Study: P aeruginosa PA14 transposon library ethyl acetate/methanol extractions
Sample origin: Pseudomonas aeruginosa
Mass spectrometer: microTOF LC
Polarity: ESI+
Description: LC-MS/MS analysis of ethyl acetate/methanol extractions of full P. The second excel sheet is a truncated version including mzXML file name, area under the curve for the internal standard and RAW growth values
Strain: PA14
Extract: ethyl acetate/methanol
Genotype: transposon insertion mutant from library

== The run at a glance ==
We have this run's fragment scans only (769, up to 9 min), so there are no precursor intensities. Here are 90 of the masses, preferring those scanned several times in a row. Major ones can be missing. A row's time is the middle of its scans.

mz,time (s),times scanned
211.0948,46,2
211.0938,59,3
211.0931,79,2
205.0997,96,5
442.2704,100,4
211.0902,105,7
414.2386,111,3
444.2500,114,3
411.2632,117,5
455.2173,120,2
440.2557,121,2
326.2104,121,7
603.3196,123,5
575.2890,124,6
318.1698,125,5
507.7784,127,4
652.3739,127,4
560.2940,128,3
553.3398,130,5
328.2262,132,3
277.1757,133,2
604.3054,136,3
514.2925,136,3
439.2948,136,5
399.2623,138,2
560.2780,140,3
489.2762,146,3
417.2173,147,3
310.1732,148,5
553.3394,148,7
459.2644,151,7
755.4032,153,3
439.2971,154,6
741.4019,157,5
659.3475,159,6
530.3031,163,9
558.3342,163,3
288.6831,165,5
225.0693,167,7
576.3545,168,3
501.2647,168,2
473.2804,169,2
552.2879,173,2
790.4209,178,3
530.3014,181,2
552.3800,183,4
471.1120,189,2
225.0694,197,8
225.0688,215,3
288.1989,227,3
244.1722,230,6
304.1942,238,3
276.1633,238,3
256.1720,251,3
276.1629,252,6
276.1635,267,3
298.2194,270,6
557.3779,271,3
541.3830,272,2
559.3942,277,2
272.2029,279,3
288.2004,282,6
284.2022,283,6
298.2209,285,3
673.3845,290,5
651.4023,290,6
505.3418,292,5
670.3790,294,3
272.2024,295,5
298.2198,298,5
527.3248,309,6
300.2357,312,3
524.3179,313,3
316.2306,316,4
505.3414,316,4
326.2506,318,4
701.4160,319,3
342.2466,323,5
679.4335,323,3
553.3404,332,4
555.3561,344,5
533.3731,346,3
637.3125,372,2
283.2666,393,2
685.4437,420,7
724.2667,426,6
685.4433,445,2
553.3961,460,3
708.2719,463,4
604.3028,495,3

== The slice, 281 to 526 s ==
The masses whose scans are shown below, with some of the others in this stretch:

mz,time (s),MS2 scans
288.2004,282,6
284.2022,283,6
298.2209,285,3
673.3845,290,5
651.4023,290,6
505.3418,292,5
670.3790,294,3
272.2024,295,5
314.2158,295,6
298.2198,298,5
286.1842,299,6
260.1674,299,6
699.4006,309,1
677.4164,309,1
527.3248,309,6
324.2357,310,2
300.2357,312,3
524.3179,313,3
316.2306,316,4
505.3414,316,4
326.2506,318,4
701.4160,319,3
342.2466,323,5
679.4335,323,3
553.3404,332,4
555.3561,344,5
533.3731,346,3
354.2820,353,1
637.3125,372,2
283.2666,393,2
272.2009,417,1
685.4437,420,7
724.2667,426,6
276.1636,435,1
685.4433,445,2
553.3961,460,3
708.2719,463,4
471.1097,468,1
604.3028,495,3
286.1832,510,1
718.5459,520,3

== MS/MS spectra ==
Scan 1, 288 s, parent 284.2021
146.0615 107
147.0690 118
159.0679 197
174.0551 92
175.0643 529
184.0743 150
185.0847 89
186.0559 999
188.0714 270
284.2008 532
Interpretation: Reads as calcium adduct ion (CaC13H30N3O+). (p = 0.91)

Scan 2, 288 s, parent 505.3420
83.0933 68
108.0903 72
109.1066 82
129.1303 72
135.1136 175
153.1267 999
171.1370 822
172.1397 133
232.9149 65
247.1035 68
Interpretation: Likely Rha-C10-C10, CCCCCCCC(CC(=O)O)OC(=O)CC(CCCCCCC)OC1OC(C)C(O)C(O)C1O or a close isomer (C26H48O9, [M+H]+). (p = 0.75). Likely class: Fatty Acyls. A better scan would help confirm this.
Assigned peaks: 171.1370 C10H19O2+; 153.1267 C10H17O+

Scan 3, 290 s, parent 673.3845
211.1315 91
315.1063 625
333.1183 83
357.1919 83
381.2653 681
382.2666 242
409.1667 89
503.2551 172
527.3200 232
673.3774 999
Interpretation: Tentatively Rha-Rha-C10-C10, CCCCCCCC(CC(=O)O)OC(=O)CC(CCCCCCC)OC1OC(C)C(O)C(O)C1OC1OC(C)C(O)C(O)C1O or a related isomer (C32H58O13, [M+Na]+). (p = 0.63). Likely class: Fatty Acyls.
Assigned peaks: 673.3774 precursor; 527.3200 C26H48NaO9+

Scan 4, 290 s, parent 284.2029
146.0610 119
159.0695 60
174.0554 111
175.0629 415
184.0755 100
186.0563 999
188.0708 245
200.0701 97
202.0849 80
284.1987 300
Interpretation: Best ion formula, uncertain: C19H26NO+. A better scan would help confirm this. Some main peaks are unassigned, so the spectrum may be mixed.

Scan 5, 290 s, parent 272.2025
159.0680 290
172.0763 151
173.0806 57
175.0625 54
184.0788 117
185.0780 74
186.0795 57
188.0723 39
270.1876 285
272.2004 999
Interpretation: Best ion formula, uncertain: C18H26NO+. A better scan would help confirm this.

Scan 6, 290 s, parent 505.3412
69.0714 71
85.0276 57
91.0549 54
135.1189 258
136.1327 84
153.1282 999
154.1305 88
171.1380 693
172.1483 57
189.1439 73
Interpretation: Likely Rha-C10-C10, CCCCCCCC(CC(=O)O)OC(=O)CC(CCCCCCC)OC1OC(C)C(O)C(O)C1O or a close isomer (C26H48O9, [M+H]+). (p = 0.76).
Assigned peaks: 171.1380 C10H19O2+; 153.1282 C10H17O+; 91.0549 C7H7+; 85.0276 C4H5O2+; 69.0714 C5H9+

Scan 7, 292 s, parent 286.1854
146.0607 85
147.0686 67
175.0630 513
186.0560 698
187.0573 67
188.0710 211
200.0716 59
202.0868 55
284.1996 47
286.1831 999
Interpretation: Reads as calcium adduct ion (CaC15H29NNa+). (p = 0.79)

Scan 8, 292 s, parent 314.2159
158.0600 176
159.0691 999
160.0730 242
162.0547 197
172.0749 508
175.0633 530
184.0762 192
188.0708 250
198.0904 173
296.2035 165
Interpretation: Likely formula C20H27NO2 ([M+H]+, ion C20H28NO2+). (p = 0.76).
Assigned peaks: 296.2035 C20H26NO+ loss of H2O; 198.0904 C13H12NO+; 188.0708 C11H10NO2+; 184.0762 C12H10NO+; 172.0749 C11H10NO+; 162.0547 C9H8NO2+; 158.0600 C10H8NO+

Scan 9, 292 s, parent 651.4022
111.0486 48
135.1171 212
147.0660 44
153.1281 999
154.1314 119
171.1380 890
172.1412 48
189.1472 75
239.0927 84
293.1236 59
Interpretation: Appears at about the same time as scan 3, and the two masses fit one molecule, C32H58O13, as [M+Na]+ there and [M+H]+ here. Tentatively Rha-Rha-C10-C10, CCCCCCCC(CC(=O)O)OC(=O)CC(CCCCCCC)OC1OC(C)C(O)C(O)C1OC1OC(C)C(O)C(O)C1O or a related isomer (C32H58O13, [M+H]+). (p = 0.50).
Assigned peaks: 293.1236 C12H21O8+; 239.0927 C12H15O5+; 189.1472 C10H21O3+; 171.1380 C10H19O2+; 153.1281 C10H17O+; 147.0660 C6H11O4+; 135.1171 C10H15+

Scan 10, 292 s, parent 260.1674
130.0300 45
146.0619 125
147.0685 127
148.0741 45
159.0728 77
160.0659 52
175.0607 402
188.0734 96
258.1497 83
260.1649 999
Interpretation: Tentatively 2-heptyl-3-hydroxy-4(1H)-Quinolone, CCCCCCCc1nc2ccccc2c(O)c1O (C16H21NO2, [M+H]+). (p = 0.51).
Ranked candidates for C16H21NO2 [M+H]+: 2-heptyl-3-hydroxy-4(1H)-Quinolone, CCCCCCCc1nc2ccccc2c(O)c1O 0.51; none of these 0.49
Assigned peaks: 260.1649 precursor; 146.0619 C9H8NO+

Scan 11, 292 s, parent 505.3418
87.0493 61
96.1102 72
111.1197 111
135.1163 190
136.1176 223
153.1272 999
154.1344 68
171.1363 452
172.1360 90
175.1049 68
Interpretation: Tentatively Rha-C10-C10, CCCCCCCC(CC(=O)O)OC(=O)CC(CCCCCCC)OC1OC(C)C(O)C(O)C1O or a related isomer (C26H48O9, [M+H]+). A better scan would help confirm this. (p = 0.66).
Ranked candidates for C26H48O9 [M+H]+: Rha-C10-C10, CCCCCCCC(CC(=O)O)OC(=O)CC(CCCCCCC)OC1OC(C)C(O)C(O)C1O 0.42; none of these 0.58
Assigned peaks: 171.1363 C10H19O2+; 153.1272 C10H17O+; 135.1163 C10H15+

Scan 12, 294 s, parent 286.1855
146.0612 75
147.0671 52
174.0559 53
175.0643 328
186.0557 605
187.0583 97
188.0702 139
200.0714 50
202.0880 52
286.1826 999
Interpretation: Reads as calcium adduct ion (CaC15H29NNa+). (p = 0.79)

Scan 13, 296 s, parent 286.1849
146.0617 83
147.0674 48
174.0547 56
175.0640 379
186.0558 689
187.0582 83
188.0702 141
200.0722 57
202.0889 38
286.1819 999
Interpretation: Reads as calcium adduct ion (CaC15H29NNa+). (p = 0.79)

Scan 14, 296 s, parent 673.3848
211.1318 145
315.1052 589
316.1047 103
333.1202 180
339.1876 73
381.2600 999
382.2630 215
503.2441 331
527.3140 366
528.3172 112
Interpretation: Tentatively Rha-Rha-C10-C10, CCCCCCCC(CC(=O)O)OC(=O)CC(CCCCCCC)OC1OC(C)C(O)C(O)C1OC1OC(C)C(O)C(O)C1O or a related isomer (C32H58O13, [M+Na]+). (p = 0.63). Likely class: Fatty Acyls.
Assigned peaks: 527.3140 C26H48NaO9+; 333.1202 C14H21O9+

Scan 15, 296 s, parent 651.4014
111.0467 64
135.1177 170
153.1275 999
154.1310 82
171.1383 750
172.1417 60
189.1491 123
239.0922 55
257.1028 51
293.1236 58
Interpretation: Appears at about the same time as scan 3, and together they fit one molecule, C32H58O13, as [M+Na]+ there and [M+H]+ here. Tentatively Rha-Rha-C10-C10, CCCCCCCC(CC(=O)O)OC(=O)CC(CCCCCCC)OC1OC(C)C(O)C(O)C1OC1OC(C)C(O)C(O)C1O or a related isomer (C32H58O13, [M+H]+). (p = 0.50). Likely class: Fatty Acyls.
Assigned peaks: 293.1236 C12H21O8+; 257.1028 C12H17O6+; 239.0922 C12H15O5+; 189.1491 C10H21O3+; 171.1383 C10H19O2+; 153.1275 C10H17O+; 135.1177 C10H15+

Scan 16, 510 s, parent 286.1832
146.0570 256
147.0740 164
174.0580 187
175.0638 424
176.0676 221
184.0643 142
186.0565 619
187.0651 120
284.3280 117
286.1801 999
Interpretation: Best ion formula, uncertain: C18H24NO2+. A better scan would help confirm this.

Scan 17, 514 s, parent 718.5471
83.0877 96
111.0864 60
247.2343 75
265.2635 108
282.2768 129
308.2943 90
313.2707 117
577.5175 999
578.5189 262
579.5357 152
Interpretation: Best ion formula, uncertain: C39H77NO8P+. A better scan would help confirm this. (p = 0.76).
Assigned peaks: 579.5357 C37H71O4+; 577.5175 C37H69O4+; 313.2707 C19H37O3+; 308.2943 C20H38NO+; 282.2768 C18H36NO+

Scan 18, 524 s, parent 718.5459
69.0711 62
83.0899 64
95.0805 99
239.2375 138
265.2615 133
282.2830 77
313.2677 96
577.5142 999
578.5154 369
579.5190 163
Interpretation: Best ion formula, uncertain: C39H77NO8P+. A better scan would help confirm this. (p = 0.89).
Assigned peaks: 239.2375 C16H31O+; 69.0711 C5H9+

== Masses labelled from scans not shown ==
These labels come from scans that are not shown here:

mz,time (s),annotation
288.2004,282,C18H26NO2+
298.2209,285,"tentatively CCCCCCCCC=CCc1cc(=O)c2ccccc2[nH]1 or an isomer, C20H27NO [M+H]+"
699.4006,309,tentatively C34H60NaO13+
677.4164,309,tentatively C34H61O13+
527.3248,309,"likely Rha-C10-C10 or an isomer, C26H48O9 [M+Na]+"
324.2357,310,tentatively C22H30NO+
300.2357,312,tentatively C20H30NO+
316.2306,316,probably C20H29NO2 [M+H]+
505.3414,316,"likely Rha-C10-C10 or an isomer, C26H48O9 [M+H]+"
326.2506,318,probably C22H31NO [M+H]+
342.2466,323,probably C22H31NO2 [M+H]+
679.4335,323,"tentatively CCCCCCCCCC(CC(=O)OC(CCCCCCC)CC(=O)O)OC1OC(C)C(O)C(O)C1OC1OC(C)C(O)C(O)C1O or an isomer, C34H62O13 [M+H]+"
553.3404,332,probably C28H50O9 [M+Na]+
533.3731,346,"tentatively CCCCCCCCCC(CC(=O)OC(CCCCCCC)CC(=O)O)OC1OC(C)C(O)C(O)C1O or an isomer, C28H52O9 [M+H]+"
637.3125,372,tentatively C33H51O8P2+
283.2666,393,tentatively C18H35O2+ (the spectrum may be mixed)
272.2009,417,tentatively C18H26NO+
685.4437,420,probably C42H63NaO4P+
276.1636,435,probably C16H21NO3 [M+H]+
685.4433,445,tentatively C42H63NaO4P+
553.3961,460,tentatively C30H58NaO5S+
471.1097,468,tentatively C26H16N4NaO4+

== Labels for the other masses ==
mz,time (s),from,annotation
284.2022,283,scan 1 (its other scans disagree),probably a calcium adduct ion
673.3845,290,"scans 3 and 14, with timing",probably [M+Na]+ of the molecule that gives 651.4023 (tentatively Rha-Rha-C10-C10 or an isomer)
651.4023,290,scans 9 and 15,"tentatively Rha-Rha-C10-C10 or an isomer, C32H58O13 [M+H]+"
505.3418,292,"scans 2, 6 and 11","likely Rha-C10-C10 or an isomer, C26H48O9 [M+H]+"
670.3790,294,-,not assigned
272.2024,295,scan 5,tentatively C18H26NO+
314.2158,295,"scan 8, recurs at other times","probably C20H27NO2 [M+H]+ (perhaps background, or a peak's tail)"
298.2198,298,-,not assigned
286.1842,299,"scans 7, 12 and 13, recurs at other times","probably a calcium adduct ion (perhaps background, or a peak's tail)"
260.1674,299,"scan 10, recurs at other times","tentatively 2-heptyl-3-hydroxy-4(1H)-Quinolone, C16H21NO2 [M+H]+ (perhaps background, or a peak's tail)"
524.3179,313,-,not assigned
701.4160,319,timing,probably [M+Na]+ of the molecule that gives 679.4335 (C34H62O13)
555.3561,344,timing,probably [M+Na]+ of the molecule that gives 533.3731 (C28H52O9)
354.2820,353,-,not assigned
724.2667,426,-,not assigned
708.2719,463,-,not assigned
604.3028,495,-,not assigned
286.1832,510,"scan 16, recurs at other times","tentatively C18H24NO2+ (perhaps background, or a peak's tail)"
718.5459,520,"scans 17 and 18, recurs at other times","tentatively C39H77NO8P+ (perhaps background, or a peak's tail)"

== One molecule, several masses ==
- At 290 s, 2 masses probably come from one molecule, tentatively Rha-Rha-C10-C10 or an isomer (C32H58O13): 651.4023 [M+H]+ and 673.3845 [M+Na]+.
- At 323 s, 2 masses probably come from one molecule, tentatively CCCCCCCCCC(CC(=O)OC(CCCCCCC)CC(=O)O)OC1OC(C)C(O)C(O)C1OC1OC(C)C(O)C(O)C1O or an isomer (C34H62O13): 679.4335 [M+H]+ and 701.4160 [M+Na]+.
- At 346 s, 2 masses probably come from one molecule, tentatively CCCCCCCCCC(CC(=O)OC(CCCCCCC)CC(=O)O)OC1OC(C)C(O)C(O)C1O or an isomer (C28H52O9): 533.3731 [M+H]+ and 555.3561 [M+Na]+.